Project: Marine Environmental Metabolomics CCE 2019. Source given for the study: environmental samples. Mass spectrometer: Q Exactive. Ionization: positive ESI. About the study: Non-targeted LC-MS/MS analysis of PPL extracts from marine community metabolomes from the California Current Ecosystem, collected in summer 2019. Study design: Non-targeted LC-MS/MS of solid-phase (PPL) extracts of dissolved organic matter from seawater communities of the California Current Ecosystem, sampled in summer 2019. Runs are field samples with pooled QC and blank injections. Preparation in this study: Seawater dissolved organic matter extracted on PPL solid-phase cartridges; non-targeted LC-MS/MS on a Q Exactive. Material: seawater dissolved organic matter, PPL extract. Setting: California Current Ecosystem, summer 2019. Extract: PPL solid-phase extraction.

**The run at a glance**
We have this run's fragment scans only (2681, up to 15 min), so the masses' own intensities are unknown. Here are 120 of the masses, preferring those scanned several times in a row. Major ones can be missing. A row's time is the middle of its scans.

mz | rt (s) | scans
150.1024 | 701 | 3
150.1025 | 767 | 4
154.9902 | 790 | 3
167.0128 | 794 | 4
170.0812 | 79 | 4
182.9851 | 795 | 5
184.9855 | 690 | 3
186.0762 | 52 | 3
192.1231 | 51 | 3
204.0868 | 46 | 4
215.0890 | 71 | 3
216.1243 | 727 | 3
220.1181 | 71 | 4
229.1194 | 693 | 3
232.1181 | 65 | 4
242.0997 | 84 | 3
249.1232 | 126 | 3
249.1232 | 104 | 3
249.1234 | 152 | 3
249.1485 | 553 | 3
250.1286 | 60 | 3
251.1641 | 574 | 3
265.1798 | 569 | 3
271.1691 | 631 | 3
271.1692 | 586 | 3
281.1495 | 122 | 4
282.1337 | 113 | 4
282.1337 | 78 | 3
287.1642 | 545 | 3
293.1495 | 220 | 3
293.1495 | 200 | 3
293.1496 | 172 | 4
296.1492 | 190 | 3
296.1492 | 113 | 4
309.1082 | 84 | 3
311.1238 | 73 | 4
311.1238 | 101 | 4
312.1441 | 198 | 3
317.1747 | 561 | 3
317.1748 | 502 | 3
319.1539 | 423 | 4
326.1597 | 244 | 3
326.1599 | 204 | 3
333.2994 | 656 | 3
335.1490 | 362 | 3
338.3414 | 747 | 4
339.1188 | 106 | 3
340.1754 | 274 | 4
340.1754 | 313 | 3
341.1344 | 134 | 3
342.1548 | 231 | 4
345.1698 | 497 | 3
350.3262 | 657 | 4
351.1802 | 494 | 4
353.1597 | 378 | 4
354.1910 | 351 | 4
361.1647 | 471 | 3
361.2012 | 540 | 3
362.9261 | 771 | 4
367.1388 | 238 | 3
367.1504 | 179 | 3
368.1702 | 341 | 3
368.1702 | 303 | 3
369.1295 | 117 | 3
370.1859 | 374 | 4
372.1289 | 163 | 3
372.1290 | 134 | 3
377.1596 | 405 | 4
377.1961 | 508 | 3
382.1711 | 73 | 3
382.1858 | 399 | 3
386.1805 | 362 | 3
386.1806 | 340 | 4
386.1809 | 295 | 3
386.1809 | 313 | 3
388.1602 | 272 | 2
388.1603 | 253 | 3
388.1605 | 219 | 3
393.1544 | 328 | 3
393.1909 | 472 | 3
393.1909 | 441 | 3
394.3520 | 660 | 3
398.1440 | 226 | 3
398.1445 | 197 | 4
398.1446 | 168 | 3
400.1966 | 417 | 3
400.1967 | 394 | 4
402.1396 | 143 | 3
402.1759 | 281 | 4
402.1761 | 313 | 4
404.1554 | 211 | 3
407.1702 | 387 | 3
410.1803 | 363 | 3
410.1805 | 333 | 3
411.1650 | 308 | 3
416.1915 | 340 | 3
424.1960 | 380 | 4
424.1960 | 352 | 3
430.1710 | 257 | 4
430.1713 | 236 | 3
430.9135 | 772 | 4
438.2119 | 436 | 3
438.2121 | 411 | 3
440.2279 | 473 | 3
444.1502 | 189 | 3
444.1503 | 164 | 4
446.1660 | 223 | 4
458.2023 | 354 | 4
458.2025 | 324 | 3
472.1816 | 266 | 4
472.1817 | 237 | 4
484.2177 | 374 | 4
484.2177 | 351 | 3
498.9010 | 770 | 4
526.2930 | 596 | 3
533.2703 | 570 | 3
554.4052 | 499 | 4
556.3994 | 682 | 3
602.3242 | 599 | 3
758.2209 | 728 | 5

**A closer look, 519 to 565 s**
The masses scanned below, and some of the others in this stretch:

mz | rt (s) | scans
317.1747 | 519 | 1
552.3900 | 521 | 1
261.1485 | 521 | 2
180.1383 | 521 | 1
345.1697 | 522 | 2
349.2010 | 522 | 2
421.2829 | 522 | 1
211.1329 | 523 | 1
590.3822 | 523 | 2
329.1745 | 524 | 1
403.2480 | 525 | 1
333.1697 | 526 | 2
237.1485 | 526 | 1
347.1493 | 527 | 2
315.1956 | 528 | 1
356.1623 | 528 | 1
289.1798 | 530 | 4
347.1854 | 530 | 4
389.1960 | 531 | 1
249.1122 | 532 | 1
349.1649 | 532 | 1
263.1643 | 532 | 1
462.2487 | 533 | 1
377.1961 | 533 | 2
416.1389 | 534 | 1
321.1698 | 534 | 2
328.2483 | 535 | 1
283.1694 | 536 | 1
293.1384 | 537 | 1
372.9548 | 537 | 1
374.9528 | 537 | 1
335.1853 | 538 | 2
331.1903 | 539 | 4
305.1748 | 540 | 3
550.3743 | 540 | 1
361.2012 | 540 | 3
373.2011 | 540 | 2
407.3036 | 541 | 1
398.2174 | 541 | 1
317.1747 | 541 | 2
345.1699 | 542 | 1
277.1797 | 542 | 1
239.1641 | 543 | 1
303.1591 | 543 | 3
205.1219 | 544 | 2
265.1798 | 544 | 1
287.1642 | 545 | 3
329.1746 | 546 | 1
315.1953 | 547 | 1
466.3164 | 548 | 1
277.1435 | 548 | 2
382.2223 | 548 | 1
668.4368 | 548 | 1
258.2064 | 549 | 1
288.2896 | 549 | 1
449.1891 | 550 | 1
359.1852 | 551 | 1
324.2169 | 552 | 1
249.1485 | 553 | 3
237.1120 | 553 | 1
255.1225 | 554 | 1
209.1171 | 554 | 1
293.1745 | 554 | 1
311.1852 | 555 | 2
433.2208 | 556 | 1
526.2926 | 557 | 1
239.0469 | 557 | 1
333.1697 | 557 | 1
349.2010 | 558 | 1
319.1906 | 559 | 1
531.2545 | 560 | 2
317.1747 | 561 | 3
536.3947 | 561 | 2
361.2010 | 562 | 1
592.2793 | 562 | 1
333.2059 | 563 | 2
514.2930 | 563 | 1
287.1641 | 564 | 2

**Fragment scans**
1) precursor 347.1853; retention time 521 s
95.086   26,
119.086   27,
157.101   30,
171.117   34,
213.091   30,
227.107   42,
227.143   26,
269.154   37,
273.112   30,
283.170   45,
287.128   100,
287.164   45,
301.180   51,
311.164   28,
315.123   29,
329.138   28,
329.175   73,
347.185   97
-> Ion formula C20H27O5+; adduct and structure open. Estimated probability 1.00.
Peak formulas, by exact mass: 95.086: C7H11+; 119.086: C9H11+; 171.117: C13H15+ (loss of C7H12O5); 213.091: C14H13O2+ (loss of C6H14O3); 227.107: C15H15O2+ (loss of C5H12O3); 269.154: C18H21O2+ (loss of C2H6O3); 273.112: C16H17O4+ (loss of C4H10O); 283.170: C19H23O2+ (loss of CH2O2 + H2O); 287.128: C17H19O4+ (loss of C3H8O); 287.164: C18H23O3+ (loss of C2H4O2); 301.180: C19H25O3+ (loss of CH2O2); 329.175: C20H25O4+ (loss of H2O); 347.185: precursor

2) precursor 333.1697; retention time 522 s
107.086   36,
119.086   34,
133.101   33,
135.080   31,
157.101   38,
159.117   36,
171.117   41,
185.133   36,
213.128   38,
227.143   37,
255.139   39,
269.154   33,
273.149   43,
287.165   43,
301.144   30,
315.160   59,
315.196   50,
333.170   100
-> Ion formula C19H25O5+; adduct and structure open. Estimated probability 1.00.
Peak formulas, by exact mass: 107.086: C8H11+; 119.086: C9H11+; 135.080: C9H11O+ (loss of C10H14O4); 159.117: C12H15+ (loss of C7H10O5); 171.117: C13H15+ (loss of C6H10O5); 185.133: C14H17+ (loss of C5H8O5); 213.128: C15H17O+ (loss of C4H8O4); 227.143: C16H19O+ (loss of C3H6O4); 255.139: C17H19O2+ (loss of C2H6O3); 269.154: C18H21O2+ (loss of CH2O2 + H2O); 273.149: C17H21O3+ (loss of C2H4O2); 287.165: C18H23O3+ (loss of CH2O2); 301.144: C18H21O4+ (loss of CH4O); 315.160: C19H23O4+ (loss of H2O); 333.170: precursor

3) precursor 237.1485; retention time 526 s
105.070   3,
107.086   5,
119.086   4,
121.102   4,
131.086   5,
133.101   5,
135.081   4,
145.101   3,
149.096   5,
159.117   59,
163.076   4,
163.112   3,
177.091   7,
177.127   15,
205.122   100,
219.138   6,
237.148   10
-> C14H21O3+; most likely C14H20O3 as [M+H]+. No structure assigned. Estimated probability 0.94.
Peak formulas, by exact mass: 107.086: C8H11+ (loss of C6H10O3); 121.102: C9H13+ (loss of C5H8O3); 131.086: C10H11+ (loss of C4H10O3); 149.096: C10H13O+ (loss of C4H8O2); 159.117: C12H15+ (loss of C2H6O3); 163.076: C10H11O2+ (loss of C4H10O); 177.091: C11H13O2+ (loss of C3H8O); 177.127: C12H17O+ (loss of C2H4O2); 205.122: C13H17O2+ (loss of CH4O); 219.138: C14H19O2+ (loss of H2O); 237.148: precursor

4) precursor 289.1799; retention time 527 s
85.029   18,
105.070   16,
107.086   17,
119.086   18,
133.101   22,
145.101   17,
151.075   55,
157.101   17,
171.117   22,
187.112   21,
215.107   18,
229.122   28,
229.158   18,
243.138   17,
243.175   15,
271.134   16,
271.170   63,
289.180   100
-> Ion formula C18H25O3+; adduct and structure open. Estimated probability 1.00.
Peak formulas, by exact mass: 85.029: C4H5O2+; 105.070: C8H9+ (loss of C10H16O3); 107.086: C8H11+ (loss of C10H14O3); 119.086: C9H11+ (loss of C9H14O3); 151.075: C9H11O2+ (loss of C9H14O); 171.117: C13H15+ (loss of C5H10O3); 187.112: C13H15O+ (loss of C5H10O2); 215.107: C14H15O2+ (loss of C4H10O); 243.175: C17H23O+ (loss of CH2O2); 271.170: C18H23O2+ (loss of H2O); 289.180: precursor

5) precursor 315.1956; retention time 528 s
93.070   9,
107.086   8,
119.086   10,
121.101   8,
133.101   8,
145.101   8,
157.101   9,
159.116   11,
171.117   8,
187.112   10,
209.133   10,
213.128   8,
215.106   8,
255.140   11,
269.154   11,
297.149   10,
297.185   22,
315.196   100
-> Ion formula C20H27O3+; adduct and structure open. Estimated probability 1.00.
Peak formulas, by exact mass: 93.070: C7H9+; 107.086: C8H11+; 119.086: C9H11+ (loss of C11H16O3); 121.101: C9H13+ (loss of C11H14O3); 159.116: C12H15+ (loss of C8H12O3); 171.117: C13H15+ (loss of C7H12O3); 187.112: C13H15O+ (loss of C7H12O2); 209.133: C16H17+ (loss of C4H10O3); 213.128: C15H17O+ (loss of C5H10O2); 255.140: C17H19O2+ (loss of C3H8O); 269.154: C18H21O2+ (loss of C2H6O); 297.185: C20H25O2+ (loss of H2O); 315.196: precursor

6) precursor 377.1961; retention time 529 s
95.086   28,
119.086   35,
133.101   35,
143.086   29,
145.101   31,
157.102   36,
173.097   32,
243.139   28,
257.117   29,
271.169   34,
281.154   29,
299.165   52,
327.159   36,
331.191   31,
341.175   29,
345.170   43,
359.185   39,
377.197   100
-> C21H29O6+; most likely C21H28O6 as [M+H]+. No structure assigned. Estimated probability 0.85. Likely class: Prenol lipids.
Peak formulas, by exact mass: 95.086: C7H11+; 119.086: C9H11+; 143.086: C11H11+; 243.139: C16H19O2+ (loss of C5H10O4); 257.117: C16H17O3+ (loss of C5H12O3); 271.169: C18H23O2+ (loss of C3H6O4); 281.154: C19H21O2+; 299.165: C19H23O3+ (loss of C2H6O3); 327.159: C20H23O4+; 331.191: C20H27O4+ (loss of CH2O2); 341.175: C21H25O4+ (loss of 2 H2O); 345.170: C20H25O5+ (loss of CH4O); 359.185: C21H27O5+ (loss of H2O); 377.197: precursor

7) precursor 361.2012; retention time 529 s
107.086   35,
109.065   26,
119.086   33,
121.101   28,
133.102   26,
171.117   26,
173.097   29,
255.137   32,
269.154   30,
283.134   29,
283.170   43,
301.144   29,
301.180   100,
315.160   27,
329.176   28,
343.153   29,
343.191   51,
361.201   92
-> Ion formula C21H29O5+; adduct and structure open. Estimated probability 1.00.
Peak formulas, by exact mass: 107.086: C8H11+; 109.065: C7H9O+; 119.086: C9H11+; 121.101: C9H13+; 171.117: C13H15+ (loss of C8H14O5); 269.154: C18H21O2+ (loss of C3H8O3); 283.134: C18H19O3+; 283.170: C19H23O2+ (loss of C2H6O3); 301.144: C18H21O4+ (loss of C3H8O); 301.180: C19H25O3+ (loss of C2H4O2); 315.160: C19H23O4+ (loss of C2H6O); 329.176: C20H25O4+ (loss of CH4O); 343.191: C21H27O4+ (loss of H2O); 361.201: precursor

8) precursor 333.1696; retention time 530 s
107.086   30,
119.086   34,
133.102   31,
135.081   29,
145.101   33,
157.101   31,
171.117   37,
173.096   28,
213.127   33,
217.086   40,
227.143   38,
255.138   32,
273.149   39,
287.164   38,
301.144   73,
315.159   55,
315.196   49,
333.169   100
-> Ion formula C19H25O5+; adduct and structure open. Estimated probability 1.00.
Peak formulas, by exact mass: 107.086: C8H11+; 119.086: C9H11+; 135.081: C9H11O+ (loss of C10H14O4); 171.117: C13H15+ (loss of C6H10O5); 213.127: C15H17O+ (loss of C4H8O4); 217.086: C13H13O3+ (loss of C6H12O2); 227.143: C16H19O+ (loss of C3H6O4); 255.138: C17H19O2+ (loss of C2H6O3); 273.149: C17H21O3+ (loss of C2H4O2); 287.164: C18H23O3+ (loss of CH2O2); 301.144: C18H21O4+ (loss of CH4O); 315.159: C19H23O4+ (loss of H2O); 333.169: precursor

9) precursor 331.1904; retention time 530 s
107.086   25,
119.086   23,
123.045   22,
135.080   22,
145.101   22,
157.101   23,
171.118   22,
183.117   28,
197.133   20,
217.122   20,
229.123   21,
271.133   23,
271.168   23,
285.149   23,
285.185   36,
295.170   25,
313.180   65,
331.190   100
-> Ion formula C20H27O4+; adduct and structure open. Estimated probability 0.99.
Peak formulas, by exact mass: 107.086: C8H11+; 119.086: C9H11+; 123.045: C7H7O2+; 135.080: C9H11O+ (loss of C11H16O3); 171.118: C13H15+ (loss of C7H12O4); 183.117: C14H15+ (loss of C6H12O4); 197.133: C15H17+ (loss of C5H10O4); 217.122: C14H17O2+ (loss of C6H10O2); 229.123: C15H17O2+ (loss of C5H10O2); 271.133: C17H19O3+ (loss of C3H8O); 285.149: C18H21O3+ (loss of C2H6O); 285.185: C19H25O2+ (loss of CH2O2); 295.170: C20H23O2+ (loss of 2 H2O); 313.180: C20H25O3+ (loss of H2O); 331.190: precursor

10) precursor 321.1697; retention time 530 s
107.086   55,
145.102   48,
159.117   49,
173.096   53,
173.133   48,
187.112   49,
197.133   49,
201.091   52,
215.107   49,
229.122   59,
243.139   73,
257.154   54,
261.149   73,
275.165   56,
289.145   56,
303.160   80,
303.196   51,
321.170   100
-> C18H25O5+; most likely C18H24O5 as [M+H]+. No structure assigned. Estimated probability 0.86.
Peak formulas, by exact mass: 107.086: C8H11+; 159.117: C12H15+ (loss of C6H10O5); 173.133: C13H17+ (loss of C5H8O5); 187.112: C13H15O+ (loss of C5H10O4); 197.133: C15H17+ (loss of C3H8O5); 201.091: C13H13O2+ (loss of C5H12O3); 215.107: C14H15O2+ (loss of C4H10O3); 229.122: C15H17O2+ (loss of C3H8O3); 243.139: C16H19O2+ (loss of C2H6O3); 257.154: C17H21O2+ (loss of CH2O2 + H2O); 261.149: C16H21O3+ (loss of C2H4O2); 275.165: C17H23O3+ (loss of CH2O2); 289.145: C17H21O4+ (loss of CH4O); 303.160: C18H23O4+ (loss of H2O); 321.170: precursor

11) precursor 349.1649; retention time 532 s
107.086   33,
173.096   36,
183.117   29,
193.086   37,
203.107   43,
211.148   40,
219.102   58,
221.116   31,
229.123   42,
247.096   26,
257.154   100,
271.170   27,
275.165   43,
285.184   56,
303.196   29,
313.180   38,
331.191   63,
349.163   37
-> Ion formula C19H25O6+; adduct and structure open. Estimated probability 0.99.
Peak formulas, by exact mass: 107.086: C8H11+; 183.117: C14H15+ (loss of C5H10O6); 193.086: C11H13O3+ (loss of C8H12O3); 203.107: C13H15O2+ (loss of C6H10O4); 211.148: C16H19+ (loss of C3H6O6); 219.102: C13H15O3+ (loss of C6H10O3); 229.123: C15H17O2+ (loss of C4H8O4); 247.096: C14H15O4+ (loss of C5H10O2); 257.154: C17H21O2+ (loss of C2H4O4); 271.170: C18H23O2+ (loss of CH2O4); 275.165: C17H23O3+ (loss of C2H2O3); 349.163: precursor

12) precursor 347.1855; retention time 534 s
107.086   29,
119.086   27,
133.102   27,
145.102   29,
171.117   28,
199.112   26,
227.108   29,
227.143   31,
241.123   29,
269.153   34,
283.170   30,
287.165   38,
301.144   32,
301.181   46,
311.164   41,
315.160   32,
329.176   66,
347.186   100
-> Ion formula C20H27O5+; adduct and structure open. Estimated probability 0.99.
Peak formulas, by exact mass: 107.086: C8H11+; 119.086: C9H11+; 171.117: C13H15+ (loss of C7H12O5); 199.112: C14H15O+ (loss of C6H12O4); 227.108: C15H15O2+ (loss of C5H12O3); 241.123: C16H17O2+ (loss of C4H10O3); 283.170: C19H23O2+ (loss of CH2O2 + H2O); 287.165: C18H23O3+ (loss of C2H4O2); 301.144: C18H21O4+ (loss of C2H6O); 301.181: C19H25O3+ (loss of CH2O2); 311.164: C20H23O3+ (loss of 2 H2O); 315.160: C19H23O4+ (loss of CH4O); 329.176: C20H25O4+ (loss of H2O); 347.186: precursor

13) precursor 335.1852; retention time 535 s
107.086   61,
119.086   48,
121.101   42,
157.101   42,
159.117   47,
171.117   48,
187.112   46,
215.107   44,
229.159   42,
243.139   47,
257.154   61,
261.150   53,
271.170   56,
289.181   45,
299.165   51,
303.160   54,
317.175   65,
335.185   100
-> Ion formula C19H27O5+; adduct and structure open. Estimated probability 1.00.
Peak formulas, by exact mass: 107.086: C8H11+; 119.086: C9H11+; 121.101: C9H13+; 159.117: C12H15+ (loss of C7H12O5); 171.117: C13H15+ (loss of C6H12O5); 187.112: C13H15O+ (loss of C6H12O4); 215.107: C14H15O2+ (loss of C5H12O3); 229.159: C16H21O+ (loss of C3H6O4); 243.139: C16H19O2+ (loss of C3H8O3); 257.154: C17H21O2+ (loss of C2H6O3); 261.150: C16H21O3+ (loss of C3H6O2); 271.170: C18H23O2+ (loss of CH2O2 + H2O); 289.181: C18H25O3+ (loss of CH2O2); 299.165: C19H23O3+ (loss of 2 H2O); 303.160: C18H23O4+ (loss of CH4O); 317.175: C19H25O4+ (loss of H2O); 335.185: precursor

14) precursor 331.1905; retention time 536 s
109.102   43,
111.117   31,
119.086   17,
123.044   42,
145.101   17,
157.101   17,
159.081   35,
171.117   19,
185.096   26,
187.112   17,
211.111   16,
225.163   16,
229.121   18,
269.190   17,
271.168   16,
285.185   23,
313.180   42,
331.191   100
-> Ion formula C20H27O4+; adduct and structure open. Estimated probability 1.00.
Peak formulas, by exact mass: 109.102: C8H13+; 111.117: C8H15+; 119.086: C9H11+; 123.044: C7H7O2+; 159.081: C11H11O+ (loss of C9H16O3); 171.117: C13H15+ (loss of C7H12O4); 185.096: C13H13O+ (loss of C7H14O3); 187.112: C13H15O+ (loss of C7H12O3); 269.190: C19H25O+ (loss of CH2O3); 285.185: C19H25O2+ (loss of CH2O2); 313.180: C20H25O3+ (loss of H2O); 331.191: precursor

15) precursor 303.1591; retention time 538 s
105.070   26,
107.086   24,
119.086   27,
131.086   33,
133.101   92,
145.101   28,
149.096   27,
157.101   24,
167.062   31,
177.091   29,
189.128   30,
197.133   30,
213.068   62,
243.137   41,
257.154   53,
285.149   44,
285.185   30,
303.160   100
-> Ion formula C18H23O4+; adduct and structure open. Estimated probability 1.00.
Peak formulas, by exact mass: 105.070: C8H9+ (loss of C10H14O4); 107.086: C8H11+ (loss of C10H12O4); 119.086: C9H11+ (loss of C9H12O4); 131.086: C10H11+ (loss of C8H12O4); 149.096: C10H13O+ (loss of C8H10O3); 177.091: C11H13O2+ (loss of C7H10O2); 189.128: C13H17O+ (loss of C5H6O3); 197.133: C15H17+ (loss of C3H6O4); 257.154: C17H21O2+ (loss of CH2O2); 285.149: C18H21O3+ (loss of H2O); 303.160: precursor

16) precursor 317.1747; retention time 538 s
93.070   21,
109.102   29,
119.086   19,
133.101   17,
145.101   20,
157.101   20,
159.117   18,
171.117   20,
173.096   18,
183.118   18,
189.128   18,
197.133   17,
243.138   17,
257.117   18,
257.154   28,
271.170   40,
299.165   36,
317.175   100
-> Ion formula C19H25O4+; adduct and structure open. Estimated probability 1.00.
Peak formulas, by exact mass: 93.070: C7H9+; 109.102: C8H13+; 119.086: C9H11+ (loss of C10H14O4); 159.117: C12H15+ (loss of C7H10O4); 171.117: C13H15+ (loss of C6H10O4); 183.118: C14H15+ (loss of C5H10O4); 189.128: C13H17O+ (loss of C6H8O3); 197.133: C15H17+ (loss of C4H8O4); 243.138: C16H19O2+ (loss of C3H6O2); 257.154: C17H21O2+ (loss of C2H4O2); 271.170: C18H23O2+ (loss of CH2O2); 299.165: C19H23O3+ (loss of H2O); 317.175: precursor

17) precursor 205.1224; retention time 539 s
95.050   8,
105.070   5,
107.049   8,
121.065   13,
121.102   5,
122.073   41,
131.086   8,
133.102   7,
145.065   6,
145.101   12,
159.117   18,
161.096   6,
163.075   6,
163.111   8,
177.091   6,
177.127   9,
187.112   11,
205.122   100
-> Ion formula C13H17O2+; adduct and structure open. Estimated probability 0.99.
Peak formulas, by exact mass: 95.050: C6H7O+ (loss of C7H10O); 105.070: C8H9+ (loss of C5H8O2); 107.049: C7H7O+ (loss of C6H10O); 121.065: C8H9O+ (loss of C5H8O); 121.102: C9H13+ (loss of C4H4O2); 122.073: C8H10O+•; 131.086: C10H11+ (loss of C3H6O2); 145.065: C10H9O+ (loss of C3H8O); 159.117: C12H15+ (loss of CH2O2); 161.096: C11H13O+ (loss of C2H4O); 163.075: C10H11O2+ (loss of C3H6); 177.091: C11H13O2+ (loss of C2H4); 177.127: C12H17O+ (loss of CO); 187.112: C13H15O+ (loss of H2O); 205.122: precursor

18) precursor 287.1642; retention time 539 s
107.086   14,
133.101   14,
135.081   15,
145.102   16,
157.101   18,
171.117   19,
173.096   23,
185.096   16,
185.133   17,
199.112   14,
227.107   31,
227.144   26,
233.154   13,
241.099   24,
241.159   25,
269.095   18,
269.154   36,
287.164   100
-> Ion formula C18H23O3+; adduct and structure open. Estimated probability 1.00.
Peak formulas, by exact mass: 107.086: C8H11+ (loss of C10H12O3); 135.081: C9H11O+ (loss of C9H12O2); 171.117: C13H15+ (loss of C5H8O3); 185.096: C13H13O+ (loss of C5H10O2); 185.133: C14H17+ (loss of C4H6O3); 199.112: C14H15O+ (loss of C4H8O2); 227.107: C15H15O2+ (loss of C3H8O); 227.144: C16H19O+ (loss of C2H4O2); 233.154: C15H21O2+ (loss of C3H2O); 269.154: C18H21O2+ (loss of H2O); 287.164: precursor

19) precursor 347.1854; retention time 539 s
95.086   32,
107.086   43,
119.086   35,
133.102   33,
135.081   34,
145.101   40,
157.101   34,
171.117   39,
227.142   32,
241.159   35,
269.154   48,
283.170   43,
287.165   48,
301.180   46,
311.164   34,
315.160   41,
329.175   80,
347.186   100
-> Ion formula C20H27O5+; adduct and structure open. Estimated probability 1.00.
Peak formulas, by exact mass: 95.086: C7H11+; 107.086: C8H11+; 119.086: C9H11+; 135.081: C9H11O+; 171.117: C13H15+ (loss of C7H12O5); 241.159: C17H21O+ (loss of C3H6O4); 269.154: C18H21O2+ (loss of C2H6O3); 283.170: C19H23O2+ (loss of CH2O2 + H2O); 287.165: C18H23O3+ (loss of C2H4O2); 301.180: C19H25O3+ (loss of CH2O2); 311.164: C20H23O3+ (loss of 2 H2O); 315.160: C19H23O4+ (loss of CH4O); 329.175: C20H25O4+ (loss of H2O); 347.186: precursor

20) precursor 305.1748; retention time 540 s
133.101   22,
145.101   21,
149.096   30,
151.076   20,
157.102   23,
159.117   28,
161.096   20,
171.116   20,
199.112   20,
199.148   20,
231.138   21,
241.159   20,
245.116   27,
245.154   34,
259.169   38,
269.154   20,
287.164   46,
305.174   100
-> Ion formula C18H25O4+; adduct and structure open. Estimated probability 1.00.
Peak formulas, by exact mass: 149.096: C10H13O+ (loss of C8H12O3); 151.076: C9H11O2+ (loss of C9H14O2); 159.117: C12H15+ (loss of C6H10O4); 161.096: C11H13O+ (loss of C7H12O3); 171.116: C13H15+ (loss of C5H10O4); 199.112: C14H15O+ (loss of C4H10O3); 199.148: C15H19+ (loss of C3H6O4); 231.138: C15H19O2+ (loss of C3H6O2); 241.159: C17H21O+ (loss of CH2O2 + H2O); 245.154: C16H21O2+ (loss of C2H4O2); 259.169: C17H23O2+ (loss of CH2O2); 269.154: C18H21O2+ (loss of 2 H2O); 287.164: C18H23O3+ (loss of H2O); 305.174: precursor

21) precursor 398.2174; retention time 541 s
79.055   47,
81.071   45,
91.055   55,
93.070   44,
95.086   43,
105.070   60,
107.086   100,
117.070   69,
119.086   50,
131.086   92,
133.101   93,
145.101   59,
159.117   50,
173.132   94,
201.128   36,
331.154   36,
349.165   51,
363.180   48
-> C20H32NO7+; most likely C20H28O7 as [M+NH4]+. No structure assigned. Estimated probability 0.96.
Peak formulas, by exact mass: 79.055: C6H7+; 81.071: C6H9+; 91.055: C7H7+; 93.070: C7H9+; 95.086: C7H11+; 105.070: C8H9+; 107.086: C8H11+; 117.070: C9H9+; 119.086: C9H11+; 131.086: C10H11+; 159.117: C12H15+; 173.132: C13H17+; 201.128: C14H17O+ (loss of C6H15NO6); 349.165: C19H25O6+; 363.180: C20H27O6+ (loss of H2O + NH3)

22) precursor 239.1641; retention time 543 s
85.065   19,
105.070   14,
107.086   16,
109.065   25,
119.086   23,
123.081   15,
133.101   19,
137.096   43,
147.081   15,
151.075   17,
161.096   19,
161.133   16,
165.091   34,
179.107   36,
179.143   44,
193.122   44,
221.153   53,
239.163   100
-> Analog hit: 5-hydroxyculmorin | CC1(C)C(O)CCC2(C)C3C(O)CC2(C)C(O)C31 | [M+H-H2O]+ | delta +1.9793 | +O -CH2. (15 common, 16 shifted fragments) Ion formula C14H23O3+. The link is tentative.
Peak formulas, by exact mass: 85.065: C5H9O+ (loss of C9H14O2); 105.070: C8H9+ (loss of C6H14O3); 107.086: C8H11+ (loss of C6H12O3); 109.065: C7H9O+ (loss of C7H14O2); 119.086: C9H11+ (loss of C5H12O3); 123.081: C8H11O+ (loss of C6H12O2); 137.096: C9H13O+ (loss of C5H10O2); 151.075: C9H11O2+ (loss of C5H12O); 161.096: C11H13O+; 161.133: C12H17+ (loss of C2H6O3); 165.091: C10H13O2+ (loss of C4H10O); 179.107: C11H15O2+ (loss of C3H8O); 179.143: C12H19O+ (loss of C2H4O2); 221.153: C14H21O2+ (loss of H2O); 239.163: precursor

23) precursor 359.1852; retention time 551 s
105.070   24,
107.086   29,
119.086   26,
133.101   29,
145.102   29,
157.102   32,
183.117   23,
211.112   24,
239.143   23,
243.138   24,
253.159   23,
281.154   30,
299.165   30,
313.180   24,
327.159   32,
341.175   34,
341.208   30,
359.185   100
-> Ion formula C21H27O5+; adduct and structure open. A better scan would help confirm this. Estimated probability 0.98.
Peak formulas, by exact mass: 105.070: C8H9+; 107.086: C8H11+; 119.086: C9H11+; 183.117: C14H15+ (loss of C7H12O5); 211.112: C15H15O+ (loss of C6H12O4); 239.143: C17H19O+ (loss of C4H8O4); 243.138: C16H19O2+ (loss of C5H8O3); 253.159: C18H21O+ (loss of C3H6O4); 281.154: C19H21O2+ (loss of C2H6O3); 299.165: C19H23O3+ (loss of C2H4O2); 313.180: C20H25O3+ (loss of CH2O2); 327.159: C20H23O4+ (loss of CH4O); 341.175: C21H25O4+ (loss of H2O); 359.185: precursor

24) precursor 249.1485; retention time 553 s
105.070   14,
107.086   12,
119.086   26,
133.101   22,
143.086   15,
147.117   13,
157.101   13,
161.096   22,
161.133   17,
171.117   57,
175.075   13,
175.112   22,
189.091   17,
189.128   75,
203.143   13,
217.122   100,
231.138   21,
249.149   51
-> Level 3: related to the [M+H]+ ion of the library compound, CC1C(=O)OC2C1CCC1(C)C(=O)C(=O)C(O)C(C)C21, with -O2 (-31.9898 Da). 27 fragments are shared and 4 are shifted. That gives C15H20O3 ([M+H]+). Probably two oxygens fewer; the site is not known. The formula is firmer than the structure.
Peak formulas, by exact mass: 105.070: C8H9+ (loss of C7H12O3); 107.086: C8H11+ (loss of C7H10O3); 119.086: C9H11+ (loss of C6H10O3); 143.086: C11H11+ (loss of C4H10O3); 147.117: C11H15+ (loss of C4H6O3); 161.096: C11H13O+ (loss of C4H8O2); 161.133: C12H17+ (loss of C3H4O3); 171.117: C13H15+ (loss of C2H6O3); 175.075: C11H11O2+ (loss of C4H10O); 175.112: C12H15O+ (loss of C3H6O2); 189.091: C12H13O2+ (loss of C3H8O); 189.128: C13H17O+ (loss of C2H4O2); 203.143: C14H19O+ (loss of CH2O2); 217.122: C14H17O2+ (loss of CH4O); 231.138: C15H19O2+ (loss of H2O); 249.149: precursor

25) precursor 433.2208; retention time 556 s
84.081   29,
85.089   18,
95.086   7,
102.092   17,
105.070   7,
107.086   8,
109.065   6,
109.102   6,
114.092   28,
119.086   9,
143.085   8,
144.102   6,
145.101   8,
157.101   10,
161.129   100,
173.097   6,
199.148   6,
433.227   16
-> Small ions: 144.102 C7H14NO2+, 143.085 C11H11+, 119.086 C9H11+, 114.092 C6H12NO+, 109.102 C8H13+, 109.065 C7H9O+, 107.086 C8H11+, 105.070 C8H9+, 102.092 C5H12NO+, 95.086 C7H11+, 84.081 C5H10N+. Commonly read as 84.081 (lysine or pipecolate immonium), though other structures fit.

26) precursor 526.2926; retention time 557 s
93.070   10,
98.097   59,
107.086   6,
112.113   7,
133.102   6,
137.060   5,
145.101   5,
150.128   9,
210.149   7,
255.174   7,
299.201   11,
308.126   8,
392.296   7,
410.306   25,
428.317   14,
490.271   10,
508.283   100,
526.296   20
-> C27H45NO7P+; most likely C27H44NO7P as [M+H]+. No structure assigned. Estimated probability 0.72.
Peak formulas, by exact mass: 93.070: C7H9+; 98.097: C6H12N+; 107.086: C8H11+; 112.113: C7H14N+; 137.060: C8H9O2+; 150.128: C10H16N+; 210.149: C12H20NO2+; 255.174: C18H23O+; 299.201: C20H27O2+; 308.126: C12H23NO6P+; 428.317: C27H42NO3+ (loss of H3PO4); 508.283: C27H43NO6P+ (loss of H2O); 526.296: precursor

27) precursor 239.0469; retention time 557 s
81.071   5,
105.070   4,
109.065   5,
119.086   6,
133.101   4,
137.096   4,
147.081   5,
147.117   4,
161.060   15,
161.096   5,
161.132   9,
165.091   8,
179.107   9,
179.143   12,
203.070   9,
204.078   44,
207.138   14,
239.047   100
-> Precursor loses HCl to 203.070. Small ions: 119.086 C9H11+, 109.065 C7H9O+, 105.070 C8H9+, 81.071 C6H9+.

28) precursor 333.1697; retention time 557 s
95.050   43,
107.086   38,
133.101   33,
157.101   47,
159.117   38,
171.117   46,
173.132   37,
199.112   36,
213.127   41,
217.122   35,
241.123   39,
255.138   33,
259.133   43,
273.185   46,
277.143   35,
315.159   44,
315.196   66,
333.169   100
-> Ion formula C19H25O5+; adduct and structure open. Estimated probability 0.99.
Peak formulas, by exact mass: 95.050: C6H7O+; 107.086: C8H11+; 159.117: C12H15+ (loss of C7H10O5); 171.117: C13H15+ (loss of C6H10O5); 173.132: C13H17+ (loss of C6H8O5); 199.112: C14H15O+ (loss of C5H10O4); 213.127: C15H17O+ (loss of C4H8O4); 217.122: C14H17O2+ (loss of C5H8O3); 241.123: C16H17O2+ (loss of C3H8O3); 255.138: C17H19O2+ (loss of C2H6O3); 315.159: C19H23O4+ (loss of H2O); 333.169: precursor

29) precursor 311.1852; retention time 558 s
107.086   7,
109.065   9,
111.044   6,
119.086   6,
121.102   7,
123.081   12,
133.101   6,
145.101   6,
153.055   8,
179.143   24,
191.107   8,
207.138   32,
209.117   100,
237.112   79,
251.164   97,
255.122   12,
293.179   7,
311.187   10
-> C17H27O5+; most likely C17H26O5 as [M+H]+. No structure assigned. Estimated probability 0.77.
Peak formulas, by exact mass: 107.086: C8H11+; 109.065: C7H9O+; 111.044: C6H7O2+; 119.086: C9H11+ (loss of C8H16O5); 121.102: C9H13+ (loss of C8H14O5); 123.081: C8H11O+ (loss of C9H16O4); 153.055: C8H9O3+ (loss of C9H18O2); 179.143: C12H19O+ (loss of C5H8O4); 191.107: C12H15O2+ (loss of C5H12O3); 207.138: C13H19O2+ (loss of C4H8O3); 209.117: C12H17O3+ (loss of C5H10O2); 251.164: C15H23O3+ (loss of C2H4O2); 311.187: precursor

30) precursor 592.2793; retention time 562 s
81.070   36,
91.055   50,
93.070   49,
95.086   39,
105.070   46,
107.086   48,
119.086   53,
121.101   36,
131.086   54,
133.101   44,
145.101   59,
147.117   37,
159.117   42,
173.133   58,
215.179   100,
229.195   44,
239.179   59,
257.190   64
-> Small ions: 173.133 C13H17+, 159.117 C12H15+, 147.117 C11H15+, 131.086 C10H11+, 121.101 C9H13+, 119.086 C9H11+, 107.086 C8H11+, 105.070 C8H9+, 95.086 C7H11+, 93.070 C7H9+, 91.055 C7H7+, 81.070 C6H9+. Commonly read as 91.055 (benzyl or tropylium), though other structures fit.

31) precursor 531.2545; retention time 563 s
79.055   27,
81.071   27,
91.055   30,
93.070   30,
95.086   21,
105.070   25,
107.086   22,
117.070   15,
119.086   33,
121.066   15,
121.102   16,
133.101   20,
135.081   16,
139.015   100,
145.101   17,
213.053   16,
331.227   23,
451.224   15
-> Small ions: 135.081 C9H11O+, 121.102 C9H13+, 121.066 C8H9O+, 119.086 C9H11+, 117.070 C9H9+, 107.086 C8H11+, 105.070 C8H9+, 95.086 C7H11+, 93.070 C7H9+, 91.055 C7H7+, 81.071 C6H9+, 79.055 C6H7+. Commonly read as 91.055 (benzyl or tropylium), though other structures fit. Ranked ion formulas (unconfirmed): C27H40NaO9+, score 0.13.

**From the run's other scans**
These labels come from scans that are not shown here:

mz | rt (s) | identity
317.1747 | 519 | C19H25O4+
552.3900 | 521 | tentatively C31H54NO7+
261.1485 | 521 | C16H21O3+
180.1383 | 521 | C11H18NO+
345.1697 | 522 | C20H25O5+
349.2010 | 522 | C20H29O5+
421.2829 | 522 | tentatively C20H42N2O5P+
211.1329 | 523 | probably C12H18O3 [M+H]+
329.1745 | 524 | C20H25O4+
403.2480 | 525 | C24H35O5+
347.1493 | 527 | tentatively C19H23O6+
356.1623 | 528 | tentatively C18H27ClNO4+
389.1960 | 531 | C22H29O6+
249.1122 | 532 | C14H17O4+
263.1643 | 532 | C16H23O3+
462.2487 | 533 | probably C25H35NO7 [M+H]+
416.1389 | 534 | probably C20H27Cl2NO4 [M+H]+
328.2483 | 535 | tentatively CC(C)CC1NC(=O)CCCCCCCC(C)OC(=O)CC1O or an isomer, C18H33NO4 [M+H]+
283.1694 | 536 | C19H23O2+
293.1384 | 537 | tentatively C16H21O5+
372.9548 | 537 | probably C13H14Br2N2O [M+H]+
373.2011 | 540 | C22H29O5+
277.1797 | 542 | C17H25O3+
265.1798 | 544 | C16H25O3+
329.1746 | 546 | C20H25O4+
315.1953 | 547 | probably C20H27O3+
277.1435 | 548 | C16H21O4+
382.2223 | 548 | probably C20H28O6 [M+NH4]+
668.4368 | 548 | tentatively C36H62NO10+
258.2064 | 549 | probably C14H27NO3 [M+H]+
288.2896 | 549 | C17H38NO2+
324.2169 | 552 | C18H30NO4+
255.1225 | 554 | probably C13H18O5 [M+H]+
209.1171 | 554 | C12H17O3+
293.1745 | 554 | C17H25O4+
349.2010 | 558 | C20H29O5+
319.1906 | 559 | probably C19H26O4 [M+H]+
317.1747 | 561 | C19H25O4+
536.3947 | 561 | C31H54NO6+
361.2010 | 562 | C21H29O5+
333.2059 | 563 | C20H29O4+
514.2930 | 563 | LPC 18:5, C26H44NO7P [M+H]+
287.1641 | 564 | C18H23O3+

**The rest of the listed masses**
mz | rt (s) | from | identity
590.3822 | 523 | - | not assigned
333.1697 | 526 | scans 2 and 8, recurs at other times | C19H25O5+ (perhaps background, or a peak's tail)
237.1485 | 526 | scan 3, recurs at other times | probably C14H20O3 [M+H]+ (perhaps background, or a peak's tail)
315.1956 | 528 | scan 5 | C20H27O3+
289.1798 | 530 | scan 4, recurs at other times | C18H25O3+ (perhaps background, or a peak's tail)
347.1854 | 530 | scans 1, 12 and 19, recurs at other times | C20H27O5+ (perhaps background, or a peak's tail)
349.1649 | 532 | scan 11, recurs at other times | C19H25O6+ (perhaps background, or a peak's tail)
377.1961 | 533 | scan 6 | probably C21H28O6 [M+H]+
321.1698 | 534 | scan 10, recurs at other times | probably C18H24O5 [M+H]+ (perhaps background, or a peak's tail)
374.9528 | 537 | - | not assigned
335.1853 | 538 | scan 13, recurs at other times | C19H27O5+ (perhaps background, or a peak's tail)
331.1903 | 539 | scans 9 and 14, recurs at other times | C20H27O4+ (perhaps background, or a peak's tail)
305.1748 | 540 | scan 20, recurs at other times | C18H25O4+ (perhaps background, or a peak's tail)
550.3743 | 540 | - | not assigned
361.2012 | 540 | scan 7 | C21H29O5+
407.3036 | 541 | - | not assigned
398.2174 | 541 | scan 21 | probably C20H28O7 [M+NH4]+
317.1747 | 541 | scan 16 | C19H25O4+
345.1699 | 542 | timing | probably [M+H-2H2O]+ of the molecule that gives 398.2174 (C20H28O7)
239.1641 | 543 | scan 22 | C14H23O3+
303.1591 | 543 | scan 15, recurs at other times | C18H23O4+ (perhaps background, or a peak's tail)
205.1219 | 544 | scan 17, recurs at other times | C13H17O2+ (perhaps background, or a peak's tail)
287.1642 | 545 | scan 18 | C18H23O3+
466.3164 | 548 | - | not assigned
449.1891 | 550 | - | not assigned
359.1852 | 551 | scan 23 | probably C21H27O5+
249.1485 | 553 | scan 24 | probably C15H20O3 [M+H]+
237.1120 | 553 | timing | probably [M+H-H2O]+ of the molecule that gives 255.1225 (C13H18O5)
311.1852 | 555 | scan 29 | probably C17H26O5 [M+H]+
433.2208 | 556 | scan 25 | not assigned
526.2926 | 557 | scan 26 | probably C27H44NO7P [M+H]+
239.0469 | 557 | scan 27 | not assigned
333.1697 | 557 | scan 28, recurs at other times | C19H25O5+ (perhaps background, or a peak's tail)
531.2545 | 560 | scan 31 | not assigned
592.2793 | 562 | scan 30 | not assigned

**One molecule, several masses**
- At 541 s, 2 masses probably come from one molecule, C20H28O7: 398.2174 [M+NH4]+ and 345.1699 [M+H-2H2O]+.
- At 554 s, 2 masses probably come from one molecule, C13H18O5: 255.1225 [M+H]+ and 237.1120 [M+H-H2O]+.